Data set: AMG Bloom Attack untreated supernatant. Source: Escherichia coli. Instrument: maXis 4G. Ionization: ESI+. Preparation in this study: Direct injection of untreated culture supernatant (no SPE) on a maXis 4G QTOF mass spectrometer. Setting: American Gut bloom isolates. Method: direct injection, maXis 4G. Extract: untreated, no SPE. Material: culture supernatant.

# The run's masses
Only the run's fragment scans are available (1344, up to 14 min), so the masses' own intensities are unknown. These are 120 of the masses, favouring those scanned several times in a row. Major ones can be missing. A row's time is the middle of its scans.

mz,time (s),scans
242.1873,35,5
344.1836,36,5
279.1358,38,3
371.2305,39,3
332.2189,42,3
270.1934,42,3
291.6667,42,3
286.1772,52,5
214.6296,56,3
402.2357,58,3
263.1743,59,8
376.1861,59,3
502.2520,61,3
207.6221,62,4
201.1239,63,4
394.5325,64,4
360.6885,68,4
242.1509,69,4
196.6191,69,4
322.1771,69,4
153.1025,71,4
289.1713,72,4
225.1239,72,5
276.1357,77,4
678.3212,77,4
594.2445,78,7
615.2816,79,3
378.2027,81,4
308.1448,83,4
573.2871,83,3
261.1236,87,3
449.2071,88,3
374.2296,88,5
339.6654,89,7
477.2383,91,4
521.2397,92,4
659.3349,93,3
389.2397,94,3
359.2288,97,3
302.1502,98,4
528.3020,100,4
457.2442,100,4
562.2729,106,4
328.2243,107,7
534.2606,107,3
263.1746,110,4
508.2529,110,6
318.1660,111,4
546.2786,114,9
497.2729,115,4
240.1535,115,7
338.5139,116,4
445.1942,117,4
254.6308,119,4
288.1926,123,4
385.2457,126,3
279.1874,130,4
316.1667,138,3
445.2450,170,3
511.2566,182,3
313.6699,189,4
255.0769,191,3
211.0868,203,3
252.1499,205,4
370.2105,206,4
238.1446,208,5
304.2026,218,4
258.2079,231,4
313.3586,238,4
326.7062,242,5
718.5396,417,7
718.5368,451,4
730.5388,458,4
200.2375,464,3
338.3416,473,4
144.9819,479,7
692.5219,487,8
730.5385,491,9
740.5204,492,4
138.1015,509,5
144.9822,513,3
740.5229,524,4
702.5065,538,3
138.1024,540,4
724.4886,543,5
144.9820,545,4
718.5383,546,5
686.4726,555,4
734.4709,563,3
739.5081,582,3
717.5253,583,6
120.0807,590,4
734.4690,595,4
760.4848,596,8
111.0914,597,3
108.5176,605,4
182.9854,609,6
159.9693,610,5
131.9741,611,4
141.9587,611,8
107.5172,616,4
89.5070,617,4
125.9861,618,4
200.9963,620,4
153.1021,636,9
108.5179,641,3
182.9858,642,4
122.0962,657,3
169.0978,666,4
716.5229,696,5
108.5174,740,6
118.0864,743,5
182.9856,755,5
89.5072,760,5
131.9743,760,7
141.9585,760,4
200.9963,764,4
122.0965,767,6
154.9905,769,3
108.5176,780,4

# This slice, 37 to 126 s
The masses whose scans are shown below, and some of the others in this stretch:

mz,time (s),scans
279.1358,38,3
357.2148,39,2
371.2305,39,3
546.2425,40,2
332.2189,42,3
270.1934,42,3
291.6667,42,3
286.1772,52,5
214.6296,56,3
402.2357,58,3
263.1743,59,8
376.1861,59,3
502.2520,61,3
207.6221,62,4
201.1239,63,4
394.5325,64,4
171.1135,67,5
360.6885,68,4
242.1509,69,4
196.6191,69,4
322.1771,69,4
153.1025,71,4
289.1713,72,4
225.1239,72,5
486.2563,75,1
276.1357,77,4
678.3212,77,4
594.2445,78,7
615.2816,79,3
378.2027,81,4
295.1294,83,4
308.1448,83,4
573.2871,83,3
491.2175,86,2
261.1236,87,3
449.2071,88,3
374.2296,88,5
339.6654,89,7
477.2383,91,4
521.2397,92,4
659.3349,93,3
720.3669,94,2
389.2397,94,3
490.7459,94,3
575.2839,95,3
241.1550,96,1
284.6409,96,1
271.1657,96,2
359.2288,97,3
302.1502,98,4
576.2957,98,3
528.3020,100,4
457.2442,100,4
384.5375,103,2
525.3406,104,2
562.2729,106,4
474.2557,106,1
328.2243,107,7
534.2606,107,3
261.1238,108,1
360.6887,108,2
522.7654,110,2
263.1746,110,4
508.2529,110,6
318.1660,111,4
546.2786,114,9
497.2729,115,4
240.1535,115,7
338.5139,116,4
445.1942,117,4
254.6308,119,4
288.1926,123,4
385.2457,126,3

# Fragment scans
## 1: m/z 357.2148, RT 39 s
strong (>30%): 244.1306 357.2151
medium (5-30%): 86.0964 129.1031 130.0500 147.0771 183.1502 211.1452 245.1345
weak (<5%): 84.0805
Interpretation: [M+H]+ of C16H28N4O5; a weak lead is Ile-Pro-Gln, CCC(C)C(N)C(=O)N1CCCC1C(=O)NC(CCC(N)=O)C(=O)O or something close to it. Confidence 0.50.
Assigned peaks:
- m/z 84.0805 C5H10N+
- m/z 86.0964 C5H12N+
- m/z 129.1031 C6H13N2O+
- m/z 130.0500 C5H8NO3+
- m/z 147.0771 C5H11N2O3+
- m/z 183.1502 C10H19N2O+ (loss of C6H10N2O4)
- m/z 211.1452 C11H19N2O2+ (loss of C5H10N2O3)
- m/z 357.2151 C16H29N4O5+ (precursor)
Ranked candidates for C16H28N4O5 [M+H]+:
- Ile-Pro-Gln, CCC(C)C(N)C(=O)N1CCCC1C(=O)NC(CCC(N)=O)C(=O)O: 0.12
- Leu-Pro-Gln, CC(C)CC(N)C(=O)N1CCCC1C(=O)NC(CCC(N)=O)C(=O)O: 0.12
- not listed: 0.76

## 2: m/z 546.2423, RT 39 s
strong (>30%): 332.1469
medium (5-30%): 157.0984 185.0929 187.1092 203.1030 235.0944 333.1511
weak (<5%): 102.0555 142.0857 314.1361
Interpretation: Likely formula C22H35N5O11 ([M+H]+, ion C22H36N5O11+). Confidence 1.00. Likely class: Polypeptides.
Assigned peaks:
- m/z 102.0555 C4H8NO2+
- m/z 142.0857 C7H12NO2+
- m/z 185.0929 C8H13N2O3+
- m/z 203.1030 C8H15N2O4+

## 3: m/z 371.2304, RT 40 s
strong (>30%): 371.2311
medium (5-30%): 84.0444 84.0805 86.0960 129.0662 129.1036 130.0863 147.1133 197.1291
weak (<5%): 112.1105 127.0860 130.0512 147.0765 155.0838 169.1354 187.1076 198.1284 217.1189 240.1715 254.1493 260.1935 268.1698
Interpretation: Composition C17H31N4O5+; not identified further. Confidence 1.00. Likely class: Polypeptides.
Assigned peaks:
- m/z 84.0444 C4H6NO+
- m/z 84.0805 C5H10N+
- m/z 86.0960 C5H12N+
- m/z 127.0860 C6H11N2O+
- m/z 129.0662 C5H9N2O2+
- m/z 130.0863 C6H12NO2+
- m/z 147.0765 C5H11N2O3+
- m/z 147.1133 C6H15N2O2+
- m/z 187.1076 C8H15N2O3+ (loss of C9H16N2O2)
- m/z 197.1291 C10H17N2O2+ (loss of C7H14N2O3)
- m/z 198.1284 C14H16N+
- m/z 217.1189 C9H17N2O4+ (loss of C8H14N2O)
- m/z 240.1715 C12H22N3O2+ (loss of C5H9NO3)
- m/z 254.1493 C12H20N3O3+ (loss of C5H11NO2)
- m/z 371.2311 C17H31N4O5+ (precursor)
Ranked candidates:
- Pyroglutamylisoleucyllysine, CCC(C)C(NC(=O)C1CCC(=O)N1)C(=O)NC(CCCCN)C(=O)O as [M+H]+: 0.21
- PyroGlu-Leu-Lys, CC(C)CC(NC(=O)C1CCC(=O)N1)C(=O)NC(CCCCN)C(=O)O as [M+H]+: 0.07
- glutamylisoleucyllysine, CCC(C)C(NC(=O)C(N)CCC(=O)O)C(=O)NC(CCCCN)C(=O)O as [M+H-H2O]+: 0.04
- glutamylleucyllysine, CC(C)CC(NC(=O)C(N)CCC(=O)O)C(=O)NC(CCCCN)C(=O)O as [M+H-H2O]+: 0.04
- not listed: 0.64

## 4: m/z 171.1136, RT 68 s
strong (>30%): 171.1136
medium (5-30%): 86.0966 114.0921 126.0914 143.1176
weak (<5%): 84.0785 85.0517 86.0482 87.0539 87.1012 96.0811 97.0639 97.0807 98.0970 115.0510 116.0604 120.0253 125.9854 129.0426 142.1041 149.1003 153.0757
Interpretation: Likely formula C8H14N2O2 ([M+H]+, ion C8H15N2O2+). Confidence 0.96. Likely class: Carboxylic acids and derivatives.
Assigned peaks:
- m/z 86.0966 C5H12N+ (loss of C3H3NO2)
- m/z 96.0811 C6H10N+ (loss of C2H5NO2)
- m/z 97.0639 C6H9O+ (loss of C2H6N2O)
- m/z 98.0970 C6H12N+ (loss of C2H3NO2)
- m/z 114.0921 C6H12NO+ (loss of C2H3NO)
- m/z 115.0510 C4H7N2O2+ (loss of C4H8)
- m/z 126.0914 C7H12NO+ (loss of CH3NO)
- m/z 143.1176 C7H15N2O+ (loss of CO)
- m/z 171.1136 C8H15N2O2+ (precursor)
Ranked candidates for C8H14N2O2 [M+H]+:
- 3-(2-methylpropyl)piperazine-2,5-dione, CC(C)CC1NC(=O)CNC1=O: 0.35
- CCC(C)C1NC(=O)CNC1=O: 0.15
- not listed: 0.50

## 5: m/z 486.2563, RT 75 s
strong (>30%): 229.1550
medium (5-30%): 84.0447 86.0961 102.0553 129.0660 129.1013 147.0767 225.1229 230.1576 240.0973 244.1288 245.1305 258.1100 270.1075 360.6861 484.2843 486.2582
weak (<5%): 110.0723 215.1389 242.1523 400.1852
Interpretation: Likely formula C21H35N5O8 ([M+H]+, ion C21H36N5O8+). Confidence 0.91.
Assigned peaks:
- m/z 84.0447 C4H6NO+
- m/z 86.0961 C5H12N+
- m/z 102.0553 C4H8NO2+
- m/z 129.0660 C5H9N2O2+
- m/z 147.0767 C5H11N2O3+
- m/z 215.1389 C10H19N2O3+
- m/z 225.1229 C11H17N2O3+
- m/z 229.1550 C11H21N2O3+
- m/z 240.0973 C10H14N3O4+
- m/z 244.1288 C10H18N3O4+
- m/z 270.1075 C11H16N3O5+
- m/z 486.2582 C21H36N5O8+ (precursor)
Ranked candidates for C21H35N5O8 [M+H]+:
- CCC(C)C(NC(=O)C1CCCN1C(=O)C(CCC(N)=O)NC(=O)C(N)CCC(=O)O)C(=O)O (in silico): 0.05
- CC(C)CC(NC(=O)C1CCCN1C(=O)C(CCC(N)=O)NC(=O)C(N)CCC(=O)O)C(=O)O (in silico): 0.05
- not listed: 0.90

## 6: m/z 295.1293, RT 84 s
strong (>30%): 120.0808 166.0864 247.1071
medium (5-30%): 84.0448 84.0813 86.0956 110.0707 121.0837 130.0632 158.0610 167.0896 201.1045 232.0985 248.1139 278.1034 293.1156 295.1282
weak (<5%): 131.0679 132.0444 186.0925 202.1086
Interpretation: C14H18N2O5, [M+H]+: Glutamylphenylalanine or an isomer (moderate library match). NC(CCC(=O)NC(Cc1ccccc1)C(=O)O)C(=O)O. Compound class: Organic acids and derivatives > Carboxylic acids and derivatives.
Assigned peaks:
- m/z 84.0448 C4H6NO+
- m/z 120.0808 C8H10N+ (loss of C6H9NO5)
- m/z 166.0864 C9H12NO2+ (loss of C5H7NO3)
- m/z 186.0925 C12H12NO+ (loss of C2H7NO4)
- m/z 232.0985 C13H14NO3+ (loss of CH5NO2)
- m/z 278.1034 C14H16NO5+ (loss of NH3)
- m/z 295.1282 C14H19N2O5+ (precursor)

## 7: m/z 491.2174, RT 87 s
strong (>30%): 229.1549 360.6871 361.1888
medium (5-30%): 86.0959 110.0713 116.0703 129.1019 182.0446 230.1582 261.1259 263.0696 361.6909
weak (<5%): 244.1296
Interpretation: Likely formula C20H34N4O8S ([M+H]+, ion C20H35N4O8S+). Confidence 0.82.
Assigned peaks:
- m/z 86.0959 C5H12N+
- m/z 110.0713 C5H8N3+
- m/z 116.0703 C5H10NO2+
- m/z 129.1019 C6H13N2O+
- m/z 182.0446 C8H8NO4+
- m/z 229.1549 C11H21N2O3+
- m/z 244.1296 C10H18N3O4+

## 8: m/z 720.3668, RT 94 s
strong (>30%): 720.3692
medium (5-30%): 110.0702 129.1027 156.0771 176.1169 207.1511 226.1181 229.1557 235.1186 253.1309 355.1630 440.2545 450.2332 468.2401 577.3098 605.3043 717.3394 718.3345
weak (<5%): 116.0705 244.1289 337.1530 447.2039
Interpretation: Likely formula C32H49N9O10 ([M+H]+, ion C32H50N9O10+). A better scan would help confirm this. Confidence 0.86.
Assigned peaks:
- m/z 116.0705 C5H10NO2+
- m/z 129.1027 C6H13N2O+
- m/z 156.0771 C6H10N3O2+
- m/z 226.1181 C10H16N3O3+
- m/z 229.1557 C11H21N2O3+
- m/z 244.1289 C10H18N3O4+
- m/z 720.3692 C32H50N9O10+ (precursor)

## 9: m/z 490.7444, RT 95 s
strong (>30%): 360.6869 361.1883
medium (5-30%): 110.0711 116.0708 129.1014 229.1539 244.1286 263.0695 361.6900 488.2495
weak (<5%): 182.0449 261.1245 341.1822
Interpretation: Fragments with one fitting formula: 116.0708 C5H10NO2+, 110.0711 C5H8N3+.

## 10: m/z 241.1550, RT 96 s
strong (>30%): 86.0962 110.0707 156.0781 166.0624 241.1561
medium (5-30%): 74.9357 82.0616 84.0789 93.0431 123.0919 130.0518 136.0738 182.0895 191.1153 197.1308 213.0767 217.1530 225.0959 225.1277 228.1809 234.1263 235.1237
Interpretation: Ion formula probably C12H21N2O3+.

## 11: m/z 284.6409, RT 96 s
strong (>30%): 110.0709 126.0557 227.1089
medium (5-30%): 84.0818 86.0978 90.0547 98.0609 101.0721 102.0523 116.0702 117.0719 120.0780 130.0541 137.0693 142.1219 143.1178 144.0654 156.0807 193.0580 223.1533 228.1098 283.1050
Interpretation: Fragments with one fitting formula: 84.0818 C5H10N+.

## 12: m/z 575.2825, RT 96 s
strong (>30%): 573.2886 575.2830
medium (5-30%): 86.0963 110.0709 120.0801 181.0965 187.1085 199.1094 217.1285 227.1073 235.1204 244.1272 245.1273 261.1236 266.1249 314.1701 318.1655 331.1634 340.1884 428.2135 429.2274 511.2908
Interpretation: Composition C27H39N6O8+; not identified further. Confidence 0.96. Likely class: Polypeptides. A better scan would help confirm this.
Assigned peaks:
- m/z 86.0963 C5H12N+
- m/z 110.0709 C5H8N3+
- m/z 120.0801 C8H10N+
- m/z 181.0965 C9H13N2O2+
- m/z 187.1085 C8H15N2O3+
- m/z 199.1094 C12H13N3+•
- m/z 217.1285 C8H17N4O3+
- m/z 227.1073 C15H15O2+
- m/z 244.1272 C8H16N6O3+•
- m/z 261.1236 C14H17N2O3+
- m/z 314.1701 C14H24N3O5+
- m/z 318.1655 C13H24N3O6+
- m/z 428.2135 C18H30N5O7+ (loss of C9H9NO)
- m/z 575.2830 C27H39N6O8+ (precursor)

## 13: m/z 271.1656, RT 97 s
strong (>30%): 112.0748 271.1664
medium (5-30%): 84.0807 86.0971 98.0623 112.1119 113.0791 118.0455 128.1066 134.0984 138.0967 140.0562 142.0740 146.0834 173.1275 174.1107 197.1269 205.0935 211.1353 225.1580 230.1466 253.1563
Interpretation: Ion formula probably C13H23N2O4+. Confidence 0.63.
Assigned peaks:
- m/z 84.0807 C5H10N+ (loss of C8H13NO4)
- m/z 86.0971 C5H12N+ (loss of C8H11NO4)
- m/z 112.0748 C6H10NO+ (loss of C7H13NO3)
- m/z 112.1119 C7H14N+ (loss of C6H9NO4)
- m/z 128.1066 C7H14NO+ (loss of C6H9NO3)
- m/z 173.1275 C8H17N2O2+ (loss of C5H6O2)
- m/z 253.1563 C13H21N2O3+ (loss of H2O)
- m/z 271.1664 C13H23N2O4+ (precursor)

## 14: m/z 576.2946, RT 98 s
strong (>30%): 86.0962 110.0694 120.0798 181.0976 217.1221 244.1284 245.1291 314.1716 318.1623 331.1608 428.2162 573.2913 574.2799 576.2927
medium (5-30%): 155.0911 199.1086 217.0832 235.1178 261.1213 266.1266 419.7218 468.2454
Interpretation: Fragments with one fitting formula: 86.0962 C5H12N+. Often a marker: 86.0962 (leucine or isoleucine immonium); isomers are possible.

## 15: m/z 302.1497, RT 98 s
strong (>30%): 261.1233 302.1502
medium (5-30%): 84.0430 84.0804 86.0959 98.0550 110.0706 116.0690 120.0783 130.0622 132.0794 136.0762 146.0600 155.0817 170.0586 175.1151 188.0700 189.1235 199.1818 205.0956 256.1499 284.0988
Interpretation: Ion formula probably C16H20N3O3+. A better scan would help confirm this. Confidence 0.77.
Assigned peaks:
- m/z 84.0804 C5H10N+
- m/z 86.0959 C5H12N+
- m/z 110.0706 C5H8N3+ (loss of C11H12O3)
- m/z 136.0762 C8H10NO+ (loss of C8H10N2O2)
- m/z 146.0600 C9H8NO+ (loss of C7H12N2O2)
- m/z 155.0817 C7H11N2O2+ (loss of C9H9NO)
- m/z 188.0700 C11H10NO2+ (loss of C5H10N2O)
- m/z 261.1233 C14H17N2O3+ (loss of C2H3N)
- m/z 302.1502 C16H20N3O3+ (precursor)

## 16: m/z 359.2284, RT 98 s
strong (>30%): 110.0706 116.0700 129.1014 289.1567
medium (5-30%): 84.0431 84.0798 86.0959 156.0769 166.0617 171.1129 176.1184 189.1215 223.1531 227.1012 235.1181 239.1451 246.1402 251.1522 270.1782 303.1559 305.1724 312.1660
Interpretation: Likely formula C16H30N4O5 ([M+H]+, ion C16H31N4O5+). A better scan would help confirm this. Confidence 0.81.
Assigned peaks:
- m/z 84.0798 C5H10N+
- m/z 86.0959 C5H12N+
- m/z 110.0706 C5H8N3+
- m/z 116.0700 C5H10NO2+
- m/z 129.1014 C6H13N2O+
- m/z 156.0769 C6H10N3O2+
- m/z 166.0617 C7H8N3O2+
- m/z 171.1129 C8H15N2O2+ (loss of C8H16N2O3)
- m/z 176.1184 C10H14N3+

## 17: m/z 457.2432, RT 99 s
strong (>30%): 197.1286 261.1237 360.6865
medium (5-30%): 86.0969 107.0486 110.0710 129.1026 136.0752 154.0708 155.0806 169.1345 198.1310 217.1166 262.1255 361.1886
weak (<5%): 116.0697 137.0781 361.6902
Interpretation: [M+H]+ of C24H32N4O5; a weak lead is Mabetailiamide, CC(C)C1NC(=O)C2CCCN2C(=O)C(Cc2ccc(O)cc2)NC(=O)C2CCCN2C1=O or something close to it. Confidence 0.54. Likely class: Carboxylic acids and derivatives.
Assigned peaks:
- m/z 86.0969 C5H12N+
- m/z 107.0486 C7H7O+
- m/z 110.0710 C5H8N3+
- m/z 129.1026 C6H13N2O+
- m/z 136.0752 C8H10NO+
- m/z 154.0708 C4H12NO5+
- m/z 155.0806 C7H11N2O2+
- m/z 169.1345 C9H17N2O+
- m/z 197.1286 C10H17N2O2+
- m/z 261.1237 C14H17N2O3+ (loss of C10H16N2O2)

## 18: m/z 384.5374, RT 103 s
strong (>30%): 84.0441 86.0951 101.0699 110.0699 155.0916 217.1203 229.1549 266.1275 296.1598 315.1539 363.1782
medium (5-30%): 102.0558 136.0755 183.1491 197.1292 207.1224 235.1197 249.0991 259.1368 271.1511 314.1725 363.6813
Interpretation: Fragments with one fitting formula: 102.0558 C4H8NO2+, 84.0441 C4H6NO+. Often a marker: 84.0441 (glutamate or glutamine fragment); isomers are possible.

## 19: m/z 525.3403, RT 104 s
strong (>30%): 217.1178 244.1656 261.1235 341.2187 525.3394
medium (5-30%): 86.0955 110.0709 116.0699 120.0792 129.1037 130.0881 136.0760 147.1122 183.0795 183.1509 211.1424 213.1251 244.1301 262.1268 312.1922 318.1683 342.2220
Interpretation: Likely formula C25H44N6O6 ([M+H]+, ion C25H45N6O6+). Confidence 0.96. Likely class: Polypeptides.
Assigned peaks:
- m/z 86.0955 C5H12N+
- m/z 110.0709 C5H8N3+
- m/z 116.0699 C5H10NO2+
- m/z 136.0760 C8H10NO+
- m/z 147.1122 C6H15N2O2+
- m/z 217.1178 C9H17N2O4+
- m/z 244.1301 C10H18N3O4+
- m/z 244.1656 C11H22N3O3+
- m/z 261.1235 C14H17N2O3+
- m/z 312.1922 C15H26N3O4+
- m/z 341.2187 C16H29N4O4+ (loss of C9H16N2O2)
- m/z 525.3394 C25H45N6O6+ (precursor)

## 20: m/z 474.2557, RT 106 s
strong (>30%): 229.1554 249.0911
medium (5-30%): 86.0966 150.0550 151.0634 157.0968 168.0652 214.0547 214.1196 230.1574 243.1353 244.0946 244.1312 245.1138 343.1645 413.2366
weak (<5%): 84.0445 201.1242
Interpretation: Likely formula C20H35N5O8 ([M+H]+, ion C20H36N5O8+). A better scan would help confirm this. Confidence 0.90.
Assigned peaks:
- m/z 84.0445 C4H6NO+
- m/z 86.0966 C5H12N+
- m/z 150.0550 C8H8NO2+
- m/z 151.0634 C8H9NO2+•
- m/z 157.0968 C7H13N2O2+
- m/z 168.0652 C8H10NO3+
- m/z 201.1242 C9H17N2O3+
- m/z 214.1196 C9H16N3O3+
- m/z 229.1554 C11H21N2O3+
- m/z 243.1353 C11H19N2O4+
- m/z 245.1138 C10H17N2O5+
- m/z 249.0911 C17H13O2+
- m/z 343.1645 C19H23N2O4+

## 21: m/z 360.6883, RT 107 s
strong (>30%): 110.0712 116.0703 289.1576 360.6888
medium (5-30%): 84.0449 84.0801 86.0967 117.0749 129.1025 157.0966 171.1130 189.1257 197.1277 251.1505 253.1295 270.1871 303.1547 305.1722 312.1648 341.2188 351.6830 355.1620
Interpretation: Fragments with one fitting formula: 116.0703 C5H10NO2+, 86.0967 C5H12N+, 84.0801 C5H10N+, 84.0449 C4H6NO+.

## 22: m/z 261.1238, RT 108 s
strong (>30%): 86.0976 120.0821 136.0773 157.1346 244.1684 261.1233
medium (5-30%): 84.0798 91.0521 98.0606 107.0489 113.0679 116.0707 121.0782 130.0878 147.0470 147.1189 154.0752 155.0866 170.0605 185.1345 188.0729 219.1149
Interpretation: Composition C14H17N2O3+; not identified further. A better scan would help confirm this.

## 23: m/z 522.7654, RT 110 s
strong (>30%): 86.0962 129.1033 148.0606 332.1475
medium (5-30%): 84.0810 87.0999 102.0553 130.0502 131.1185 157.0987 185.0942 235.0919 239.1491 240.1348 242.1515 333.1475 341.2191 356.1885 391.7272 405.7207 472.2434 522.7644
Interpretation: Fragments with one fitting formula: 131.1185 C6H15N2O+, 130.0502 C5H8NO3+, 129.1033 C6H13N2O+, 102.0553 C4H8NO2+, 86.0962 C5H12N+, 84.0810 C5H10N+. Often a marker: 86.0962 (leucine or isoleucine immonium), 84.0810 (lysine or pipecolate immonium); isomers are possible.

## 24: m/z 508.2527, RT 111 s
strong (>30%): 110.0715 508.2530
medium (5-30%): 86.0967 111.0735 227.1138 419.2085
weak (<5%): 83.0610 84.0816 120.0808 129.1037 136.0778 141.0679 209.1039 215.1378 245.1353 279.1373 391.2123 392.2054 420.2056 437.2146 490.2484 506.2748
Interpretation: Likely formula C22H33N7O7 ([M+H]+, ion C22H34N7O7+). Confidence 0.90. Likely class: Polypeptides.
Assigned peaks:
- m/z 83.0610 C4H7N2+
- m/z 84.0816 C5H10N+
- m/z 86.0967 C5H12N+
- m/z 110.0715 C5H8N3+
- m/z 120.0808 C8H10N+
- m/z 209.1039 C9H13N4O2+
- m/z 245.1353 C8H17N6O3+
- m/z 419.2085 C22H25N7O2+•
- m/z 437.2146 C19H29N6O6+ (loss of C3H5NO)
- m/z 508.2530 C22H34N7O7+ (precursor)
Ranked candidates for C22H33N7O7 [M+H]+:
- CCC(C)C(NC(=O)CNC(=O)C1CCC(=O)N1)C(=O)NC(Cc1cnc[nH]1)C(=O)NC(C)C(=O)O (in silico): 0.21
- not listed: 0.79

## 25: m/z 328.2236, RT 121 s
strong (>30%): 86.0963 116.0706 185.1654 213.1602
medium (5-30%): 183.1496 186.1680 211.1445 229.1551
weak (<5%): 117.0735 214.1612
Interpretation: Composition C16H30N3O4+; not identified further. Confidence 1.00. Likely class: Carboxylic acids and derivatives.
Assigned peaks:
- m/z 86.0963 C5H12N+
- m/z 116.0706 C5H10NO2+
- m/z 183.1496 C10H19N2O+ (loss of C6H11NO3)
- m/z 185.1654 C10H21N2O+ (loss of C6H9NO3)
- m/z 211.1445 C11H19N2O2+ (loss of C5H11NO2)
- m/z 213.1602 C11H21N2O2+ (loss of C5H9NO2)
- m/z 229.1551 C11H21N2O3+ (loss of C5H9NO)

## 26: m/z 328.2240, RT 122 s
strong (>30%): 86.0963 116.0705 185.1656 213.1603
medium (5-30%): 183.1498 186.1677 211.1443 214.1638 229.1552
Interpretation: Composition C16H30N3O4+; not identified further. Confidence 1.00. Likely class: Carboxylic acids and derivatives.
Assigned peaks:
- m/z 86.0963 C5H12N+
- m/z 116.0705 C5H10NO2+
- m/z 183.1498 C10H19N2O+ (loss of C6H11NO3)
- m/z 185.1656 C10H21N2O+ (loss of C6H9NO3)
- m/z 211.1443 C11H19N2O2+ (loss of C5H11NO2)
- m/z 213.1603 C11H21N2O2+ (loss of C5H9NO2)
- m/z 229.1552 C11H21N2O3+ (loss of C5H9NO)

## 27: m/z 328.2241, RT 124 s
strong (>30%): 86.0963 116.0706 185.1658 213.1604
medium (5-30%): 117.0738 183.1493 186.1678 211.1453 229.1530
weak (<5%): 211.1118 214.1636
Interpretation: Composition C16H30N3O4+; not identified further. Confidence 1.00.
Assigned peaks:
- m/z 86.0963 C5H12N+
- m/z 116.0706 C5H10NO2+
- m/z 183.1493 C10H19N2O+ (loss of C6H11NO3)
- m/z 185.1658 C10H21N2O+ (loss of C6H9NO3)
- m/z 211.1453 C11H19N2O2+ (loss of C5H11NO2)
- m/z 213.1604 C11H21N2O2+ (loss of C5H9NO2)

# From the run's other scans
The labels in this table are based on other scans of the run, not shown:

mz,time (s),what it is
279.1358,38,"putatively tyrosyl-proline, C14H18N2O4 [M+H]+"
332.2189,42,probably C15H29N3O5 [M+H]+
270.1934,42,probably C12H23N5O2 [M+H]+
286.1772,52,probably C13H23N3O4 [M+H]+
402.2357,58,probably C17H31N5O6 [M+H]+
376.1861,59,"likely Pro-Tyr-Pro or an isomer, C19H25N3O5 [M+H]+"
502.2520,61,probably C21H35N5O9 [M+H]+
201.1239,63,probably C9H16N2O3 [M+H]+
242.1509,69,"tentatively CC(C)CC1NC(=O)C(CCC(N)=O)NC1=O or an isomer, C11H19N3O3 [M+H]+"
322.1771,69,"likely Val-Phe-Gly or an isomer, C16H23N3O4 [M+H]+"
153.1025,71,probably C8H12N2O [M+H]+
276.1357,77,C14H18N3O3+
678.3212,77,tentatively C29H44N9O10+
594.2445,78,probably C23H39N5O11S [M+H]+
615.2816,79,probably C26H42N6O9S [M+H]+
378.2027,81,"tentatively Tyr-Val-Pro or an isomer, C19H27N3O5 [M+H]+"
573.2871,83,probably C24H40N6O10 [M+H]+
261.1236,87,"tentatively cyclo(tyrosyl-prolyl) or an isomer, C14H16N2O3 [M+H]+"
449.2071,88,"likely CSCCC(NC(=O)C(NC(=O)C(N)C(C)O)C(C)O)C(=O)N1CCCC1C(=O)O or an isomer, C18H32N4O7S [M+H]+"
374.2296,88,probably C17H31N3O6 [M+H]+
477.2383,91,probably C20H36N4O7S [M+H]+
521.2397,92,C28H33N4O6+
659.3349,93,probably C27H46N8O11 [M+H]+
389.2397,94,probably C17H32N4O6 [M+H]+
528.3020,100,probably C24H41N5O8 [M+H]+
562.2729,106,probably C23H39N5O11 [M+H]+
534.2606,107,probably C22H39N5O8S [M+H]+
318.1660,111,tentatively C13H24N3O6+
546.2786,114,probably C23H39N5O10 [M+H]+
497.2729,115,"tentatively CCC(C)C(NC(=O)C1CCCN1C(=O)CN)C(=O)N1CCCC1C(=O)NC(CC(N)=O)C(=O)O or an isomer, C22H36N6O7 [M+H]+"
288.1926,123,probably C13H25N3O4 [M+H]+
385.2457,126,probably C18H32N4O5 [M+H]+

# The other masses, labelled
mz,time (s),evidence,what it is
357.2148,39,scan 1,"tentatively Ile-Pro-Gln or an isomer, C16H28N4O5 [M+H]+"
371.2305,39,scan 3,C17H31N4O5+
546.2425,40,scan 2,probably C22H35N5O11 [M+H]+
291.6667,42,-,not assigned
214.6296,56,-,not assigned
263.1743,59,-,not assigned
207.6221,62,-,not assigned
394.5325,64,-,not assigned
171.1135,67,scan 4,probably C8H14N2O2 [M+H]+
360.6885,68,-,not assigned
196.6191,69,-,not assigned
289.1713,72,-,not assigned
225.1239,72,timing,probably [M+H-NH3]+ of the molecule that gives 242.1509 (tentatively CC(C)CC1NC(=O)C(CCC(N)=O)NC1=O or an isomer)
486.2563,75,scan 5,probably C21H35N5O8 [M+H]+
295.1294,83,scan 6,"tentatively Glutamylphenylalanine or an isomer, C14H18N2O5 [M+H]+"
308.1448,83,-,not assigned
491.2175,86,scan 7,probably C20H34N4O8S [M+H]+
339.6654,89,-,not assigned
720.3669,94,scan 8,probably C32H49N9O10 [M+H]+
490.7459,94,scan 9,not assigned
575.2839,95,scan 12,probably C27H39N6O8+
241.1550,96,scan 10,tentatively C12H21N2O3+
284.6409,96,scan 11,not assigned
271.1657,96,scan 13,tentatively C13H23N2O4+
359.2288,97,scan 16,probably C16H30N4O5 [M+H]+
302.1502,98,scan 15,tentatively C16H20N3O3+
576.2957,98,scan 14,not assigned
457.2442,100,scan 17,"tentatively Mabetailiamide or an isomer, C24H32N4O5 [M+H]+"
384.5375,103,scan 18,not assigned
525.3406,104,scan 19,probably C25H44N6O6 [M+H]+
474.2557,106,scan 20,probably C20H35N5O8 [M+H]+
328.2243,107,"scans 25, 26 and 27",C16H30N3O4+
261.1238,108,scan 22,probably C14H17N2O3+
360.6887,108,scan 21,not assigned
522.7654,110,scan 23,not assigned
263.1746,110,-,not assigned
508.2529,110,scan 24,probably C22H33N7O7 [M+H]+
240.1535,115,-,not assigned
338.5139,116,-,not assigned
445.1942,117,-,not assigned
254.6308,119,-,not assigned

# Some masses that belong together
- At 69 s, 2 masses probably come from one molecule, tentatively CC(C)CC1NC(=O)C(CCC(N)=O)NC1=O or an isomer (C11H19N3O3): 242.1509 [M+H]+ and 225.1239 [M+H-NH3]+.